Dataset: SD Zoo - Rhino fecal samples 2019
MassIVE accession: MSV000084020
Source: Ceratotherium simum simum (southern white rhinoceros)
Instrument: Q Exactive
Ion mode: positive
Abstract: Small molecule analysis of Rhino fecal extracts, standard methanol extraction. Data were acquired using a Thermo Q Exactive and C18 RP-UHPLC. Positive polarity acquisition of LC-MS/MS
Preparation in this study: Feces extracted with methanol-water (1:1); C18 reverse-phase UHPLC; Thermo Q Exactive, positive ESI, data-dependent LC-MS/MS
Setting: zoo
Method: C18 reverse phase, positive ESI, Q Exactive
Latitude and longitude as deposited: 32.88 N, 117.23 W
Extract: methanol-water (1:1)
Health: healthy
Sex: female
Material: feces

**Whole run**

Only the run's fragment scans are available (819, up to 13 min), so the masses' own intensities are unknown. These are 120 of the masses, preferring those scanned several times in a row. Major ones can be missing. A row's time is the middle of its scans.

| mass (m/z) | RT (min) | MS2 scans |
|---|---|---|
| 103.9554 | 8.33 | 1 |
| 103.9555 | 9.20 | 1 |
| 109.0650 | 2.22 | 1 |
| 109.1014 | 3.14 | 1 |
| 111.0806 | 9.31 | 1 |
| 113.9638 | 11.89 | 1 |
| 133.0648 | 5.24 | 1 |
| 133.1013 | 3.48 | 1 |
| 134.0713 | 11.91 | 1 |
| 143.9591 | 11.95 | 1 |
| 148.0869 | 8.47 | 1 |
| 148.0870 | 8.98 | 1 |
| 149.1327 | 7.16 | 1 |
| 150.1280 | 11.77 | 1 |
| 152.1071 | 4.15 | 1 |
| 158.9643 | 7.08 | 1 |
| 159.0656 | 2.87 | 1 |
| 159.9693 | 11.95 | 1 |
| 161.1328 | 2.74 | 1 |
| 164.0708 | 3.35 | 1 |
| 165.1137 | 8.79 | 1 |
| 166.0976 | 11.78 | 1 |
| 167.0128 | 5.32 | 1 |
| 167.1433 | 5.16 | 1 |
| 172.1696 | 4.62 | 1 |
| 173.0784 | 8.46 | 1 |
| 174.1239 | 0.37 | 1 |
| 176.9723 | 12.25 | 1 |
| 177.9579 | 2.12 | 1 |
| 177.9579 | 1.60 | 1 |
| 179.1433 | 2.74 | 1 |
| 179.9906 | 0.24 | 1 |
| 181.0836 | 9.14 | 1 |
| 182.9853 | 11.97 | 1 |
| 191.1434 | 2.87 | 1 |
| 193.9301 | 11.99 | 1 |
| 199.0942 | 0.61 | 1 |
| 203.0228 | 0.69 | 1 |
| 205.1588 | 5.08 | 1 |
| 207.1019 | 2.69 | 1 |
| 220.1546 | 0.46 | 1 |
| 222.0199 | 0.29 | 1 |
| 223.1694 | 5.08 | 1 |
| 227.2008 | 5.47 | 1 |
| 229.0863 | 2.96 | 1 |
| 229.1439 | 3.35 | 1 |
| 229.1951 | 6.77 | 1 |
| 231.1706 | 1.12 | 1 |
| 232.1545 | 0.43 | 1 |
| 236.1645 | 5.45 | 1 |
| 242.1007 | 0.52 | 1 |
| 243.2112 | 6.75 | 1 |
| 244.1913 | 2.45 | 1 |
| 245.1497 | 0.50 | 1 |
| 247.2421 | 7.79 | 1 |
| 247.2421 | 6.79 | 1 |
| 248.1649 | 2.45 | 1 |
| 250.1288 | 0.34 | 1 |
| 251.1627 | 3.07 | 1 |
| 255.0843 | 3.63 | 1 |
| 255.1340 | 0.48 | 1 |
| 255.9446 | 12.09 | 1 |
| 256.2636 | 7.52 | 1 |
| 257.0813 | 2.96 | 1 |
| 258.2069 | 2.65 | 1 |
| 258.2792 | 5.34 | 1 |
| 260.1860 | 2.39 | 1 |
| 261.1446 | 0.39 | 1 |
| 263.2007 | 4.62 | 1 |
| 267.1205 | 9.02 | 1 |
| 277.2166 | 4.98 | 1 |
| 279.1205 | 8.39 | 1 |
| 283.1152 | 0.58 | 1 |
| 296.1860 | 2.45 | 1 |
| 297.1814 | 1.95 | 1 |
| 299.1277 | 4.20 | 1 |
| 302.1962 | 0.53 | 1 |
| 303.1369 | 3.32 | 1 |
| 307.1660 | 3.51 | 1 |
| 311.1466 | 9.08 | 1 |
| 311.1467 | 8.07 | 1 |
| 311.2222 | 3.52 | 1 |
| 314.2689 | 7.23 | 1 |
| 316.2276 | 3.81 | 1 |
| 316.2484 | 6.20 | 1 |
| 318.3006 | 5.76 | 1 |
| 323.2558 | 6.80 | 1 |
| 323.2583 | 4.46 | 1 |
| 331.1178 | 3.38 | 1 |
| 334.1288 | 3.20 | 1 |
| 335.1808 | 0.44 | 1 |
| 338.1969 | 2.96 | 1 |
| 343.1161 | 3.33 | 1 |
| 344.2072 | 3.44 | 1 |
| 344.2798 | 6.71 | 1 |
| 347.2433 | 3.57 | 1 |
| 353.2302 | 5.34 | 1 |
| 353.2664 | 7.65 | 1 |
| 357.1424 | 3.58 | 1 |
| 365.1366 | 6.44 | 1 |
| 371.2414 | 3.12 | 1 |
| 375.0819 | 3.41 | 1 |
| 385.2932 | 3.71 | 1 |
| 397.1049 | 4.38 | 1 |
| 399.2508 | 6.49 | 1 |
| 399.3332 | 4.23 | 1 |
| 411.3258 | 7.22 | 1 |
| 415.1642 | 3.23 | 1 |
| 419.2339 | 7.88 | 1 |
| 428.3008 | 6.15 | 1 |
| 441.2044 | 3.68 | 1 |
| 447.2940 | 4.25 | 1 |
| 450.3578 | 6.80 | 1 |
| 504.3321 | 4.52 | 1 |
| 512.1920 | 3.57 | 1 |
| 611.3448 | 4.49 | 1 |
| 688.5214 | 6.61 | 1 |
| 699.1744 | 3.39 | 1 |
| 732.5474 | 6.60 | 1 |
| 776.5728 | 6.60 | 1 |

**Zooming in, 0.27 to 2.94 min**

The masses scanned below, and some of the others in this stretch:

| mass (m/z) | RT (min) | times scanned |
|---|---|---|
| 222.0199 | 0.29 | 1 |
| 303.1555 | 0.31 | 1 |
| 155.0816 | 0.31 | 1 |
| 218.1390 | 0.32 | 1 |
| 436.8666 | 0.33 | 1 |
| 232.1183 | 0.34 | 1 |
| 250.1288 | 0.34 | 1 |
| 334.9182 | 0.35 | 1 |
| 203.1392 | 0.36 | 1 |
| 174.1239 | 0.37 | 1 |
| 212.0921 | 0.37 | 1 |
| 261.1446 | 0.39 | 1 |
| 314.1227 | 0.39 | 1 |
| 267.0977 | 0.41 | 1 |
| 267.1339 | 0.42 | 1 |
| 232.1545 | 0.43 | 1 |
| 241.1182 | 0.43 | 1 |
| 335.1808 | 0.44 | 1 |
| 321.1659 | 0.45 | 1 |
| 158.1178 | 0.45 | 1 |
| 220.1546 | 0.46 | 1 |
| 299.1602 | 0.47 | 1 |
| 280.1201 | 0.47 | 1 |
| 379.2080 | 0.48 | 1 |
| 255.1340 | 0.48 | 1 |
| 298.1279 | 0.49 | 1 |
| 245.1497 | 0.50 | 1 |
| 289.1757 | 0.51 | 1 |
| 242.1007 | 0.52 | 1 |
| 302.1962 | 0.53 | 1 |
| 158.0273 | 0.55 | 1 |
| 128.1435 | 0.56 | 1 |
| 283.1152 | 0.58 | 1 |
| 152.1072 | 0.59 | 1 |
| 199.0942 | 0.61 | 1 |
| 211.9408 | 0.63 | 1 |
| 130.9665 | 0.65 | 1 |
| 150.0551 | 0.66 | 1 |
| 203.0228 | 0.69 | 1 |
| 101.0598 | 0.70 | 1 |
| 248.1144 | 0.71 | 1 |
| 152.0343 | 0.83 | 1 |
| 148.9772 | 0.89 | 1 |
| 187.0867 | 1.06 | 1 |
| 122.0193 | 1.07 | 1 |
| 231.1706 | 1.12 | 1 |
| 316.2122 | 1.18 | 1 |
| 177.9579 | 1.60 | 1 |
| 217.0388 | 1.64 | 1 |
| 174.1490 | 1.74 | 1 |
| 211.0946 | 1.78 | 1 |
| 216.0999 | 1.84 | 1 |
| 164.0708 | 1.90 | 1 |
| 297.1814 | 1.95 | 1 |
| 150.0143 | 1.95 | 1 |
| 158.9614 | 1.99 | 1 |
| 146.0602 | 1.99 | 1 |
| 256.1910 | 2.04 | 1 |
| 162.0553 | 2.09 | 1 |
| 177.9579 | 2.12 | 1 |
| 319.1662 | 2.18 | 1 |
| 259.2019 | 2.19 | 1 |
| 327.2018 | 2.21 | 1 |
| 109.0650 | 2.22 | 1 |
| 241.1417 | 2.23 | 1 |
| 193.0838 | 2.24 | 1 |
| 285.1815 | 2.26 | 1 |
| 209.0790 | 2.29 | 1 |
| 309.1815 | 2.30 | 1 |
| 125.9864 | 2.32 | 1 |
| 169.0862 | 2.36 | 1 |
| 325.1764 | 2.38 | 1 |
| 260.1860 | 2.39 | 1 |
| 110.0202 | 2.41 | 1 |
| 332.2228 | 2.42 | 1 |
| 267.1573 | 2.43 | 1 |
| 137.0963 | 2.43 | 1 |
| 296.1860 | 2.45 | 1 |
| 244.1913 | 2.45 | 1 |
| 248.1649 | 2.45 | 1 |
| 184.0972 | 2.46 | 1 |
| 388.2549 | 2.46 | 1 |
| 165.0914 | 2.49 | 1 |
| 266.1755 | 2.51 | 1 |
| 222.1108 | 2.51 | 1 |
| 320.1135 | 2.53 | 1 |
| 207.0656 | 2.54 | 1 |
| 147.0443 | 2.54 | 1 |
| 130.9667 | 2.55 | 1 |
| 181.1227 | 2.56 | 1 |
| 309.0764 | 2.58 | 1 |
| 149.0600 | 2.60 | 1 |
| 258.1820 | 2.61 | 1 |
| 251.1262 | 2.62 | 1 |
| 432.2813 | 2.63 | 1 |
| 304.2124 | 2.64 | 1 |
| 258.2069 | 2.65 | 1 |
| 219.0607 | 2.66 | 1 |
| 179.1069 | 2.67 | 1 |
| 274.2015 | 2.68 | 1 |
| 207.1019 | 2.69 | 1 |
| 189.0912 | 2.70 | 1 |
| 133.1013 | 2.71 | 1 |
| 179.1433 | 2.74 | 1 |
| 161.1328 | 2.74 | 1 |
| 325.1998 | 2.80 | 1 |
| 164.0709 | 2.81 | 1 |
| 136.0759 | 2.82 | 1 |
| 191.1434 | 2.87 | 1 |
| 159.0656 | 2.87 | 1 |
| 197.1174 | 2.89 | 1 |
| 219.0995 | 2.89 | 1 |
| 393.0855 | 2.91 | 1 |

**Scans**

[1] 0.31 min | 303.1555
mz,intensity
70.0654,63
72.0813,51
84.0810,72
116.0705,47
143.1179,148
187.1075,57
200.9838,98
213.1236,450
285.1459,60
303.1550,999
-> The ion is C13H23N2O6+.
Annotated peaks:
303.1550 C13H23N2O6+ (precursor)
213.1236 C10H17N2O3+
187.1075 C8H15N2O3+
143.1179 C7H15N2O+
116.0705 C5H10NO2+
84.0810 C5H10N+
72.0813 C4H10N+
70.0654 C4H8N+

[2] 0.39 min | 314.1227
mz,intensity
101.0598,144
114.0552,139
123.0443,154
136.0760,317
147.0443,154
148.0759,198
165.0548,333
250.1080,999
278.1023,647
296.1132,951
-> Likely formula C14H19NO7 ([M+H]+, ion C14H20NO7+). Class: Carboxylic acids and derivatives.
Candidates for C14H19NO7 [M+H]+, with the chance of each:
O=C(O)C(Cc1ccc(O)cc1)NCC1(O)OCC(O)C1O (in silico), p=0.13
O=C(O)C(Cc1ccc(O)cc1)NCC(=O)C(O)C(O)CO (in silico), p=0.06
not listed, p=0.81
Annotated peaks:
296.1132 C14H18NO6+
278.1023 C14H16NO5+
250.1080 C13H16NO4+
165.0548 C9H9O3+
148.0759 C9H10NO+
147.0443 C9H7O2+
136.0760 C8H10NO+
123.0443 C7H7O2+
114.0552 C5H8NO2+
101.0598 C5H9O2+

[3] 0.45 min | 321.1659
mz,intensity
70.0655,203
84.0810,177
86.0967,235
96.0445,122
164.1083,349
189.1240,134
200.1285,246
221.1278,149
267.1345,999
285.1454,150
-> Likely formula C13H24N2O7 ([M+H]+, ion C13H25N2O7+).
Annotated peaks:
285.1454 C13H21N2O5+
267.1345 C13H19N2O4+
221.1278 C12H17N2O2+
200.1285 C10H18NO3+
189.1240 C8H17N2O3+
96.0445 C5H6NO+
86.0967 C5H12N+
84.0810 C5H10N+
70.0655 C4H8N+

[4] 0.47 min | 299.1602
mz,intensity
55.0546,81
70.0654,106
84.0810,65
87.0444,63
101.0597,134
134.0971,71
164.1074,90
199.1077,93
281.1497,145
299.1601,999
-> The ion is C14H23N2O5+.
Annotated peaks:
299.1601 C14H23N2O5+ (precursor)
281.1497 C14H21N2O4+
199.1077 C9H15N2O3+
164.1074 C10H14NO+
134.0971 C9H12N+
101.0597 C5H9O2+
87.0444 C4H7O2+
84.0810 C5H10N+
70.0654 C4H8N+
55.0546 C4H7+

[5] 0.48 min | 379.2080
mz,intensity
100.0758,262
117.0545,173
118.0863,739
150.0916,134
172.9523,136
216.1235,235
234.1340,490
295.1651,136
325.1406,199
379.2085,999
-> Likely formula C16H30N2O8 ([M+H]+, ion C16H31N2O8+).
Candidates for C16H30N2O8 [M+H]+, with the chance of each:
CC(C)C(NC(=O)C(NCC(=O)C(O)C(O)C(O)CO)C(C)C)C(=O)O (in silico), p=0.14
not listed, p=0.86
Annotated peaks:
379.2085 C16H31N2O8+ (precursor)
295.1651 C15H23N2O4+
234.1340 C10H20NO5+
216.1235 C10H18NO4+
150.0916 C9H12NO+
118.0863 C5H12NO2+
117.0545 C5H9O3+
100.0758 C5H10NO+

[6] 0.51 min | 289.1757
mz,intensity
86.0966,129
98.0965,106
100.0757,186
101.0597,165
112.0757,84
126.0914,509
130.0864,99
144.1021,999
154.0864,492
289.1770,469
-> Likely formula C13H24N2O5 ([M+H]+, ion C13H25N2O5+). Class: Carboxylic acids and derivatives.
Annotated peaks:
289.1770 C13H25N2O5+ (precursor)
154.0864 C8H12NO2+
144.1021 C7H14NO2+
130.0864 C6H12NO2+
126.0914 C7H12NO+
112.0757 C6H10NO+
101.0597 C5H9O2+
100.0757 C5H10NO+
98.0965 C6H12N+
86.0966 C5H12N+

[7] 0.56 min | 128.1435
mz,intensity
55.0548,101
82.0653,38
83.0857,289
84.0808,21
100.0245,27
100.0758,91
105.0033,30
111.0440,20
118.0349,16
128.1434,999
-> Ion formula probably C8H18N+. The call may need more than this one scan.
Annotated peaks:
128.1434 C8H18N+ (precursor)
84.0808 C5H10N+
83.0857 C6H11+
55.0548 C4H7+

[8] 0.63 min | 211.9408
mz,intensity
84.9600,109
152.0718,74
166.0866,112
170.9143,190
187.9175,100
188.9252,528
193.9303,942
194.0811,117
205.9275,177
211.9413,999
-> Likely inorganic or metal-containing ion.

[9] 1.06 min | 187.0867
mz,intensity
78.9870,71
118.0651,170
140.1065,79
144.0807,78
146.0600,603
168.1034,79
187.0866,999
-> The ion is C11H11N2O+.
Annotated peaks:
187.0866 C11H11N2O+ (precursor)
146.0600 C9H8NO+
144.0807 C10H10N+
118.0651 C8H8N+

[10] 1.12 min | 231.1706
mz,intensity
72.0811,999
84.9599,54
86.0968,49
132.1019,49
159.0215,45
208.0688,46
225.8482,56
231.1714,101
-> Likely formula C11H22N2O3 ([M+H]+, ion C11H23N2O3+). Class: Carboxylic acids and derivatives.
Candidates for C11H22N2O3 [M+H]+, with the chance of each:
Valylleucine, CC(C)CC(NC(=O)C(N)C(C)C)C(=O)O, p=0.08
ValylIsoleucine, CCC(C)C(NC(=O)C(N)C(C)C)C(=O)O, p=0.05
not listed, p=0.87
Annotated peaks:
231.1714 C11H23N2O3+ (precursor)
132.1019 C6H14NO2+
86.0968 C5H12N+
72.0811 C4H10N+

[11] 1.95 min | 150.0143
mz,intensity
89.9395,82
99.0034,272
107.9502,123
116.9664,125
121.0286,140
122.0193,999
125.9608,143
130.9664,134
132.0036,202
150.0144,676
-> Losses from the precursor: H2O to 132.0036, CO to 122.0193. Formula: undetermined. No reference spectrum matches.

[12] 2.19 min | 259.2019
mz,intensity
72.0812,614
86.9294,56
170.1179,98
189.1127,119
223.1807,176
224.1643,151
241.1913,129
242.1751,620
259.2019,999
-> Likely formula C13H26N2O3 ([M+H]+, ion C13H27N2O3+). Class: Fatty Acyls.
Candidates for C13H26N2O3 [M+H]+, with the chance of each:
NCCCCNC(=O)CCCCCCCC(=O)O (in silico), p=0.19
not listed, p=0.81
Annotated peaks:
259.2019 C13H27N2O3+ (precursor)
242.1751 C13H24NO3+
241.1913 C13H25N2O2+
224.1643 C13H22NO2+
223.1807 C13H23N2O+
170.1179 C9H16NO2+
72.0812 C4H10N+

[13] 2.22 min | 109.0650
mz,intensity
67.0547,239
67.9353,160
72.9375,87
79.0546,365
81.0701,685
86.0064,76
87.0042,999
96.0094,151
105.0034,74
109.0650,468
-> The ion is C7H9O+. A better scan would help confirm this.

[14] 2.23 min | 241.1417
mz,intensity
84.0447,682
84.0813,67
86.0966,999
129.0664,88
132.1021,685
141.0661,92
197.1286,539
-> Low-mass fragments fit 132.1021 C6H14NO2+, 86.0966 C5H12N+, 84.0813 C5H10N+. Possible markers: 86.0966 (leucine or isoleucine immonium). Formula: undetermined. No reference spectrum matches.

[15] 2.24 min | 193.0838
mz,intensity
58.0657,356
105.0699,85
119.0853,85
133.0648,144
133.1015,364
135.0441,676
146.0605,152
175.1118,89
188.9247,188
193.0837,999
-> Low-mass fragments fit 119.0853 C9H11+, 58.0657 C3H8N+. Formula: undetermined. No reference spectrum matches.

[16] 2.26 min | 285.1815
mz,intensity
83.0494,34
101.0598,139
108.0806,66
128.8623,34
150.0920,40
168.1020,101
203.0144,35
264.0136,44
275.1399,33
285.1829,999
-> Ion formula probably C14H25N2O4+. The call may need more than this one scan.
Annotated peaks:
285.1829 C14H25N2O4+ (precursor)
168.1020 C9H14NO2+
150.0920 C9H12NO+
108.0806 C7H10N+
101.0598 C5H9O2+
83.0494 C5H7O+

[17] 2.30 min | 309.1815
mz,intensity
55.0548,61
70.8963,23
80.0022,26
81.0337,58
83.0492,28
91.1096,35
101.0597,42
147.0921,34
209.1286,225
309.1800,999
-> Ion formula probably C16H25N2O4+.
Annotated peaks:
309.1800 C16H25N2O4+ (precursor)
209.1286 C11H17N2O2+
147.0921 C9H11N2+
101.0597 C5H9O2+
83.0492 C5H7O+
81.0337 C5H5O+
55.0548 C4H7+

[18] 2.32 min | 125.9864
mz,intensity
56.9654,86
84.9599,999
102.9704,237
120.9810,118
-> Reads as calcium adduct ion (CaC3H4NO2+).

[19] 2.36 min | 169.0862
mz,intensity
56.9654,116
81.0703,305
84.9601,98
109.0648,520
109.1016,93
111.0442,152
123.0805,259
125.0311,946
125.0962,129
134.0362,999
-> Likely formula C9H12O3 ([M+H]+, ion C9H13O3+).

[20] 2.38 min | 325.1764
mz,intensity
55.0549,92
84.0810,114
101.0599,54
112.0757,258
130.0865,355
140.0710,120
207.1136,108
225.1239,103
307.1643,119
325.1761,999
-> Ion formula probably C16H25N2O5+.
Annotated peaks:
325.1761 C16H25N2O5+ (precursor)
225.1239 C11H17N2O3+
207.1136 C11H15N2O2+
140.0710 C7H10NO2+
130.0865 C6H12NO2+
112.0757 C6H10NO+
101.0599 C5H9O2+
84.0810 C5H10N+
55.0549 C4H7+

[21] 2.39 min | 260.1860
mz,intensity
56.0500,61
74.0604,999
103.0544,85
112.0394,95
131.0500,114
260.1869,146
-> Ion formula probably C13H26NO4+.
Annotated peaks:
260.1869 C13H26NO4+ (precursor)
131.0500 C9H7O+
112.0394 C5H6NO2+
103.0544 C8H7+
74.0604 C3H8NO+
56.0500 C3H6N+

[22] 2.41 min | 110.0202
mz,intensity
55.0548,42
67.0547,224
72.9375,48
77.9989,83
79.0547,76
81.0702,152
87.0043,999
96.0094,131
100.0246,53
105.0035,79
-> Likely inorganic or metal-containing ion. A better scan would help confirm this.

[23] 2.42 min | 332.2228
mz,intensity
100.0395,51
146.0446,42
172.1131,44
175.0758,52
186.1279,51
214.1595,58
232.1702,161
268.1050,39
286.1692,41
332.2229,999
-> Ion formula probably C20H30NO3+. A better scan would help confirm this.
Annotated peaks:
332.2229 C20H30NO3+ (precursor)
232.1702 C15H22NO+
214.1595 C15H20N+
186.1279 C13H16N+
175.0758 C11H11O2+
172.1131 C12H14N+
100.0395 C4H6NO2+

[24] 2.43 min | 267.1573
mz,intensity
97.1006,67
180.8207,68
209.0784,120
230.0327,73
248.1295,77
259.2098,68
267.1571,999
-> Ion formula probably C13H24NaO4+. A better scan would help confirm this.

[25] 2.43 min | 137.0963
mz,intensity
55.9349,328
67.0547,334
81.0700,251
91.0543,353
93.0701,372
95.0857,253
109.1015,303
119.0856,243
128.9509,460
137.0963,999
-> The ion is C9H13O+.
Annotated peaks:
137.0963 C9H13O+ (precursor)
119.0856 C9H11+
109.1015 C8H13+
95.0857 C7H11+
93.0701 C7H9+
91.0543 C7H7+
81.0700 C6H9+
67.0547 C5H7+

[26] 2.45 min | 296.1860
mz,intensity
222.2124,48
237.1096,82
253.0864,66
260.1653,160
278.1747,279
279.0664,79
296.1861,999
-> The ion is C16H26NO4+.
Candidates for C16H25NO4 [M+H]+, with the chance of each:
Serratanidine, CC1(O)CC(O)C23CCCN4CCCC42C(=O)CC3C1O, p=0.22
CC1CC(=O)C23CCCN4CCCC2(O)C4(O)CC3C1O, p=0.11
CC1CC23N4CCCC2(O)C(=O)CC(C1O)C3(O)CCC4, p=0.04
not listed, p=0.63
Annotated peaks:
296.1861 C16H26NO4+ (precursor)
278.1747 C16H24NO3+
260.1653 C16H22NO2+

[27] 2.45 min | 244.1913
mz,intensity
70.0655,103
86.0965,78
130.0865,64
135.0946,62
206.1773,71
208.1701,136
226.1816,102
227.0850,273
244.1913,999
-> The ion is C13H26NO3+. A better scan would help confirm this.

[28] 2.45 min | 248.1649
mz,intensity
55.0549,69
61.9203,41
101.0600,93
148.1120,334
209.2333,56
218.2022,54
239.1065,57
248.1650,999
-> The ion is C15H22NO2+.
Annotated peaks:
248.1650 C15H22NO2+ (precursor)
148.1120 C10H14N+
101.0600 C5H9O2+
55.0549 C4H7+

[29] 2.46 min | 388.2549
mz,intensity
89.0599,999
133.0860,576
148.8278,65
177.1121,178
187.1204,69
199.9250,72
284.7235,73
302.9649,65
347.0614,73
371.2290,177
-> [M+NH4]+ of C16H34O9, probably Octaethylene glycol, OCCOCCOCCOCCOCCOCCOCCOCCO. Class: Organooxygen compounds.
Candidates for C16H34O9 [M+NH4]+, with the chance of each:
Octaethylene glycol, OCCOCCOCCOCCOCCOCCOCCOCCO, p=0.88
not listed, p=0.12
Annotated peaks:
371.2290 C16H35O9+
177.1121 C8H17O4+
133.0860 C6H13O3+
89.0599 C4H9O2+

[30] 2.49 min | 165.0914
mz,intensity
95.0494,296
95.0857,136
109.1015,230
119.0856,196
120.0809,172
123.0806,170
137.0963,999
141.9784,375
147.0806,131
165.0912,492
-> Losses from the precursor: H2O to 147.0806, CO to 137.0963, C2H2O to 123.0806, CH2O2 to 119.0856. Low-mass fragments fit 137.0963 C9H13O+, 123.0806 C8H11O+, 120.0809 C8H10N+, 119.0856 C9H11+, 109.1015 C8H13+, 95.0857 C7H11+, 95.0494 C6H7O+. Possible markers: 120.0809 (phenylalanine immonium). Formula: undetermined. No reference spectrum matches.

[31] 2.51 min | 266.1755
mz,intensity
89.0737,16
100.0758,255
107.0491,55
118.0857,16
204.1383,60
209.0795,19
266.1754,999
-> Likely formula C15H23NO3 ([M+H]+, ion C15H24NO3+).
Annotated peaks:
266.1754 C15H24NO3+ (precursor)
204.1383 C13H18NO+
118.0857 C5H12NO2+
107.0491 C7H7O+
100.0758 C5H10NO+

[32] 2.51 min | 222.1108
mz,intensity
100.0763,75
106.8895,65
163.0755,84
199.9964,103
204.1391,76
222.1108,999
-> The ion is C10H17NNaO3+. Another ion of the same compound would help confirm this.

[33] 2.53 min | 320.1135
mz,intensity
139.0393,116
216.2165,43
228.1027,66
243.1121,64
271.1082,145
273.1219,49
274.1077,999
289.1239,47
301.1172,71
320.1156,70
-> Likely formula C16H17NO6 ([M+H]+, ion C16H18NO6+).
Annotated peaks:
320.1156 C16H18NO6+ (precursor)
274.1077 C15H16NO4+
228.1027 C14H14NO2+
139.0393 C7H7O3+

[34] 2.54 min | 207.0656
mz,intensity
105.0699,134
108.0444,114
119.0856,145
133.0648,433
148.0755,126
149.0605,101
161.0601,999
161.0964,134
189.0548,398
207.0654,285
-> Likely formula C11H10O4 ([M+H]+, ion C11H11O4+).
Annotated peaks:
207.0654 C11H11O4+ (precursor)
189.0548 C11H9O3+
161.0601 C10H9O2+
149.0605 C9H9O2+
133.0648 C9H9O+
119.0856 C9H11+
105.0699 C8H9+

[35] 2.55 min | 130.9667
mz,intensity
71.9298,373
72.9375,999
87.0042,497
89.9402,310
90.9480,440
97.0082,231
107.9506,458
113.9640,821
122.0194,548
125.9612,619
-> Reads as iron adduct ion (FeC2H5NO2+).

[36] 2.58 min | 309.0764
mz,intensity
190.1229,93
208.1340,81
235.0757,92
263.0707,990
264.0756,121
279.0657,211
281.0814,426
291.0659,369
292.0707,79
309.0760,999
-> Likely formula C18H12O5 ([M+H]+, ion C18H13O5+).
Candidates for C18H12O5 [M+H]+, with the chance of each:
4,9,11-trihydroxy-2-methyl-11H-benzo[b]fluorene-5,10-dione, Cc1cc(O)c2c(c1)C(O)C1=C2C(=O)c2cccc(O)c2C1=O, p=0.06
Lagumycin B, Cc1cc(O)c2c(c1)COC1=C2C(=O)c2cccc(O)c2C1=O, p=0.05
not listed, p=0.89
Annotated peaks:
309.0760 C18H13O5+ (precursor)
291.0659 C18H11O4+
281.0814 C17H13O4+
279.0657 C17H11O4+
263.0707 C17H11O3+
235.0757 C16H11O2+

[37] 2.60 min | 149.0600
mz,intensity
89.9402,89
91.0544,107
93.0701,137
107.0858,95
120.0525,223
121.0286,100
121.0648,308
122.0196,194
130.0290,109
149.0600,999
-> The ion is C9H9O2+. Possibly formed in the source.

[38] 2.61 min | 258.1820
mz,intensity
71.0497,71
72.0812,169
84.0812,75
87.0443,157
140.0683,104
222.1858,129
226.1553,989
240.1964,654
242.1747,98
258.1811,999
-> Ion formula probably C12H24N3O3+. A better scan would help confirm this.
Annotated peaks:
258.1811 C12H24N3O3+ (precursor)
226.1553 C11H20N3O2+
87.0443 C4H7O2+
84.0812 C5H10N+
72.0812 C4H10N+
71.0497 C4H7O+

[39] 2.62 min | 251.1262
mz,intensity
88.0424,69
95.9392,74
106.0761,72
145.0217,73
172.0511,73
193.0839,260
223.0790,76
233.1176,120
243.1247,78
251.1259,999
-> Ion formula probably C12H20NaO4+. A better scan would help confirm this.

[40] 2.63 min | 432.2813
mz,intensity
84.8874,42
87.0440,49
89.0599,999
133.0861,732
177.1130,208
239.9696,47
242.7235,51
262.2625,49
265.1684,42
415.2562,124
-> [M+NH4]+ of C18H38O10, probably Nonaethylene glycol, OCCOCCOCCOCCOCCOCCOCCOCCOCCO. Class: Organooxygen compounds.
Candidates for C18H38O10 [M+NH4]+, with the chance of each:
Nonaethylene glycol, OCCOCCOCCOCCOCCOCCOCCOCCOCCO, p=0.87
not listed, p=0.13
Annotated peaks:
177.1130 C8H17O4+
133.0861 C6H13O3+
89.0599 C4H9O2+
87.0440 C4H7O2+

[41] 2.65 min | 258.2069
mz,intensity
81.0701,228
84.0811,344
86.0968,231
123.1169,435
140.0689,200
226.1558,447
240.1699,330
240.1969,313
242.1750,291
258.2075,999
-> [M+H]+ of C14H27NO3; a weak lead is CCCCCC(O)C=CCNC(C(=O)O)C(C)C or something close to it.
Candidates for C14H27NO3 [M+H]+, with the chance of each:
CCCCCC(O)C=CCNC(C(=O)O)C(C)C, p=0.45
CCCCCC=CCCCNC(C(=O)O)C(C)O, p=0.05
not listed, p=0.50
Annotated peaks:
258.2075 C14H28NO3+ (precursor)
242.1750 C13H24NO3+
240.1969 C14H26NO2+
123.1169 C9H15+
86.0968 C5H12N+
84.0811 C5H10N+
81.0701 C6H9+

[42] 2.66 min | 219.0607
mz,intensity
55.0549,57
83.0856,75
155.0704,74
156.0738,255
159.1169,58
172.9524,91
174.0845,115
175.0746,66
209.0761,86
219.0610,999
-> Formula: undetermined. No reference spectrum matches.

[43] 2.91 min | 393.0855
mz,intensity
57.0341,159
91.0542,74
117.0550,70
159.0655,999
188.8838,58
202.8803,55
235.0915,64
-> Low-mass fragments fit 159.0655 C7H11O4+, 117.0550 C5H9O3+, 91.0542 C7H7+, 57.0341 C3H5O+. Ranked ion formulas (unconfirmed): C15H21O10S+, score 0.44. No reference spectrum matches.

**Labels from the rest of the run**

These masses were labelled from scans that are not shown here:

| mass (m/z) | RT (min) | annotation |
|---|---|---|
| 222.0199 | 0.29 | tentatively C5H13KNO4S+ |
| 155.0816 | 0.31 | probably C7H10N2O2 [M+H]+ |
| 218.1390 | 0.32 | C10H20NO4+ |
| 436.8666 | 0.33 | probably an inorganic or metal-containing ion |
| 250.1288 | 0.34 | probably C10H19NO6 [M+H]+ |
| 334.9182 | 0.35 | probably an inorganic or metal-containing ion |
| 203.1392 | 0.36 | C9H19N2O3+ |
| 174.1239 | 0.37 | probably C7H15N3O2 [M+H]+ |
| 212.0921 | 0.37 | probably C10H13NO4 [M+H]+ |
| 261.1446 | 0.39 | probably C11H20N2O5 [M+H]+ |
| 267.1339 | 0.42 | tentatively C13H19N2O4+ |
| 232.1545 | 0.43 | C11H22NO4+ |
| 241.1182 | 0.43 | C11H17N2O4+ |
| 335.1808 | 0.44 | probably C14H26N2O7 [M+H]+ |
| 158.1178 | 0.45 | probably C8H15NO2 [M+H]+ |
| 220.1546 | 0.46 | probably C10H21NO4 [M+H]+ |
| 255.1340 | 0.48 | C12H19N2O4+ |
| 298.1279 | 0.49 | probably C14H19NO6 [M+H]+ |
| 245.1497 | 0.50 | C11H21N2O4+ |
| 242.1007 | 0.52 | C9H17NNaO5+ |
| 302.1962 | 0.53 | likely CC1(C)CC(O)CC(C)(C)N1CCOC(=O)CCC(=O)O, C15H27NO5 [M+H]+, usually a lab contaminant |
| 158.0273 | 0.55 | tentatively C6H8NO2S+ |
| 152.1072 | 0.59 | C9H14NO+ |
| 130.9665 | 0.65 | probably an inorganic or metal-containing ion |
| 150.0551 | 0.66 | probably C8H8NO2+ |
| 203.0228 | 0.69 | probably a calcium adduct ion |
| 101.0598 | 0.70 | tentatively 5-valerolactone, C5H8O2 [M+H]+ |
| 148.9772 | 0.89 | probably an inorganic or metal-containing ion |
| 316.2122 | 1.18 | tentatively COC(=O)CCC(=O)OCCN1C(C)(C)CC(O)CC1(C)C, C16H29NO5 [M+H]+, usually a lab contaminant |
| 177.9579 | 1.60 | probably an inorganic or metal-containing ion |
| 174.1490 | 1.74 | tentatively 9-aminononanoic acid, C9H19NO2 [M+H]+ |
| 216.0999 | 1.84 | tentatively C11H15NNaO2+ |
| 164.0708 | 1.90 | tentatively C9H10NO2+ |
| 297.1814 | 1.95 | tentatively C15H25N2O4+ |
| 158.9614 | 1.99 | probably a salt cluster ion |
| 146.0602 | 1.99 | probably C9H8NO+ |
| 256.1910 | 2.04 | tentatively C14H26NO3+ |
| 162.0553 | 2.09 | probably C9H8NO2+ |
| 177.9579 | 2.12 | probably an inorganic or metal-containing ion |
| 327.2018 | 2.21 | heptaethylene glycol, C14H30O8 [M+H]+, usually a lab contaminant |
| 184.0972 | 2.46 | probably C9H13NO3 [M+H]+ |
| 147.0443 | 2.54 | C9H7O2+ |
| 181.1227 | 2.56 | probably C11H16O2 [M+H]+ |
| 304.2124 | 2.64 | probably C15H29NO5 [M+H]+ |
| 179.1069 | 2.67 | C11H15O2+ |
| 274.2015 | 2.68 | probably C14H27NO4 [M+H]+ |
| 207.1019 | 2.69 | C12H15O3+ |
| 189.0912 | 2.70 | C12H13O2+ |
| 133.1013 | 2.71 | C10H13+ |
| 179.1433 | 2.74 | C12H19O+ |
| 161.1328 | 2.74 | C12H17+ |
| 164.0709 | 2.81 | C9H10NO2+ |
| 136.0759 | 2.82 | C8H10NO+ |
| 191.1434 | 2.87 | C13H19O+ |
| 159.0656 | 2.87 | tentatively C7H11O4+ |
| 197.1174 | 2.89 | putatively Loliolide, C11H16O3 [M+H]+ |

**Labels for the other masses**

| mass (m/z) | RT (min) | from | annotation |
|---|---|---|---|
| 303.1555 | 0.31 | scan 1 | C13H23N2O6+ |
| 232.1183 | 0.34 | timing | probably [M+H-H2O]+ of the molecule that gives 250.1288 (C10H19NO6) |
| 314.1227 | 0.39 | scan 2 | probably C14H19NO7 [M+H]+ |
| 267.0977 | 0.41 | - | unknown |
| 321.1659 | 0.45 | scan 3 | probably C13H24N2O7 [M+H]+ |
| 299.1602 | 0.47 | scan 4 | C14H23N2O5+ |
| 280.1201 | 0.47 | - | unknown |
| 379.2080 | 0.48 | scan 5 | probably C16H30N2O8 [M+H]+ |
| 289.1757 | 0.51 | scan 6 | probably C13H24N2O5 [M+H]+ |
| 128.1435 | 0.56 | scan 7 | tentatively C8H18N+ |
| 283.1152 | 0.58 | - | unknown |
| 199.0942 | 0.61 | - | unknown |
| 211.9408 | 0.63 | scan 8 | probably an inorganic or metal-containing ion |
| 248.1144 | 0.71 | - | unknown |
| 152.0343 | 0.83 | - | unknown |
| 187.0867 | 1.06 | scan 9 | C11H11N2O+ |
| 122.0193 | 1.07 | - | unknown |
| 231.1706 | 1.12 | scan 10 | probably C11H22N2O3 [M+H]+ |
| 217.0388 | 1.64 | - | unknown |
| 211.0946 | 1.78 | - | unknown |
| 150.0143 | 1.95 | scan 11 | unknown |
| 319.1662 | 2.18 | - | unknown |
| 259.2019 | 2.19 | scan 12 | probably C13H26N2O3 [M+H]+ |
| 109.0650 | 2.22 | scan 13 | probably C7H9O+ |
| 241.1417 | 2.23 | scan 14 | unknown |
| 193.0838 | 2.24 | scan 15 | unknown |
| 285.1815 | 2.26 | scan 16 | tentatively C14H25N2O4+ |
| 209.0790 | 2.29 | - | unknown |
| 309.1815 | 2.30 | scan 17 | tentatively C16H25N2O4+ |
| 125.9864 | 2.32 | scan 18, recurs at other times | probably a calcium adduct ion (perhaps background, or a peak's tail) |
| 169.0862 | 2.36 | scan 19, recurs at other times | probably C9H12O3 [M+H]+ (perhaps background, or a peak's tail) |
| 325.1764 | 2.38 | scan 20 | tentatively C16H25N2O5+ |
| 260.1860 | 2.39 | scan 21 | tentatively C13H26NO4+ |
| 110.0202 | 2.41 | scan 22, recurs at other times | probably an inorganic or metal-containing ion (perhaps background, or a peak's tail) |
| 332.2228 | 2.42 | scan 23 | tentatively C20H30NO3+ |
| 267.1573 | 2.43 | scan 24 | tentatively C13H24NaO4+ |
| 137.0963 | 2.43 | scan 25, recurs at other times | C9H13O+ (perhaps background, or a peak's tail) |
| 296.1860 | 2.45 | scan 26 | C16H26NO4+ |
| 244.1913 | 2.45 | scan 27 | probably C13H26NO3+ |
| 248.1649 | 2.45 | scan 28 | C15H22NO2+ |
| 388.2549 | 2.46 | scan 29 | likely Octaethylene glycol, C16H34O9 [M+NH4]+, usually a lab contaminant |
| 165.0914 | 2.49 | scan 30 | unknown |
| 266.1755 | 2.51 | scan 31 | probably C15H23NO3 [M+H]+ |
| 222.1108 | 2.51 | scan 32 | probably C10H17NNaO3+ |
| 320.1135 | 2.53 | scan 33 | probably C16H17NO6 [M+H]+ |
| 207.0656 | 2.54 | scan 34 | probably C11H10O4 [M+H]+ |
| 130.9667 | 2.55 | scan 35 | probably an iron adduct ion |
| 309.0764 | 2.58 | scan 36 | probably C18H12O5 [M+H]+ |
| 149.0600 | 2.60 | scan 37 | probably C9H9O2+ |
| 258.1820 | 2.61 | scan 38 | tentatively C12H24N3O3+ |
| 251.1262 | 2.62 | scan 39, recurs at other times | tentatively C12H20NaO4+ (perhaps background, or a peak's tail) |
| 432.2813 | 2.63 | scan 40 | likely Nonaethylene glycol, C18H38O10 [M+NH4]+, usually a lab contaminant |
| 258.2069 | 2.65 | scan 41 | tentatively CCCCCC(O)C=CCNC(C(=O)O)C(C)C or an isomer, C14H27NO3 [M+H]+ |
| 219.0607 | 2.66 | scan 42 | unknown |
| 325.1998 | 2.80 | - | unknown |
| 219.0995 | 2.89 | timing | probably [M+Na]+ of the molecule that gives 197.1174 (putatively Loliolide) |
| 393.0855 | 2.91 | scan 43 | unknown |

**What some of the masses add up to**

- At 0.34 min, 2 masses probably come from one molecule, C10H19NO6: 250.1288 [M+H]+ and 232.1183 [M+H-H2O]+.
- At 2.89 min, 2 masses probably come from one molecule, putatively Loliolide (C11H16O3): 197.1174 [M+H]+ and 219.0995 [M+Na]+.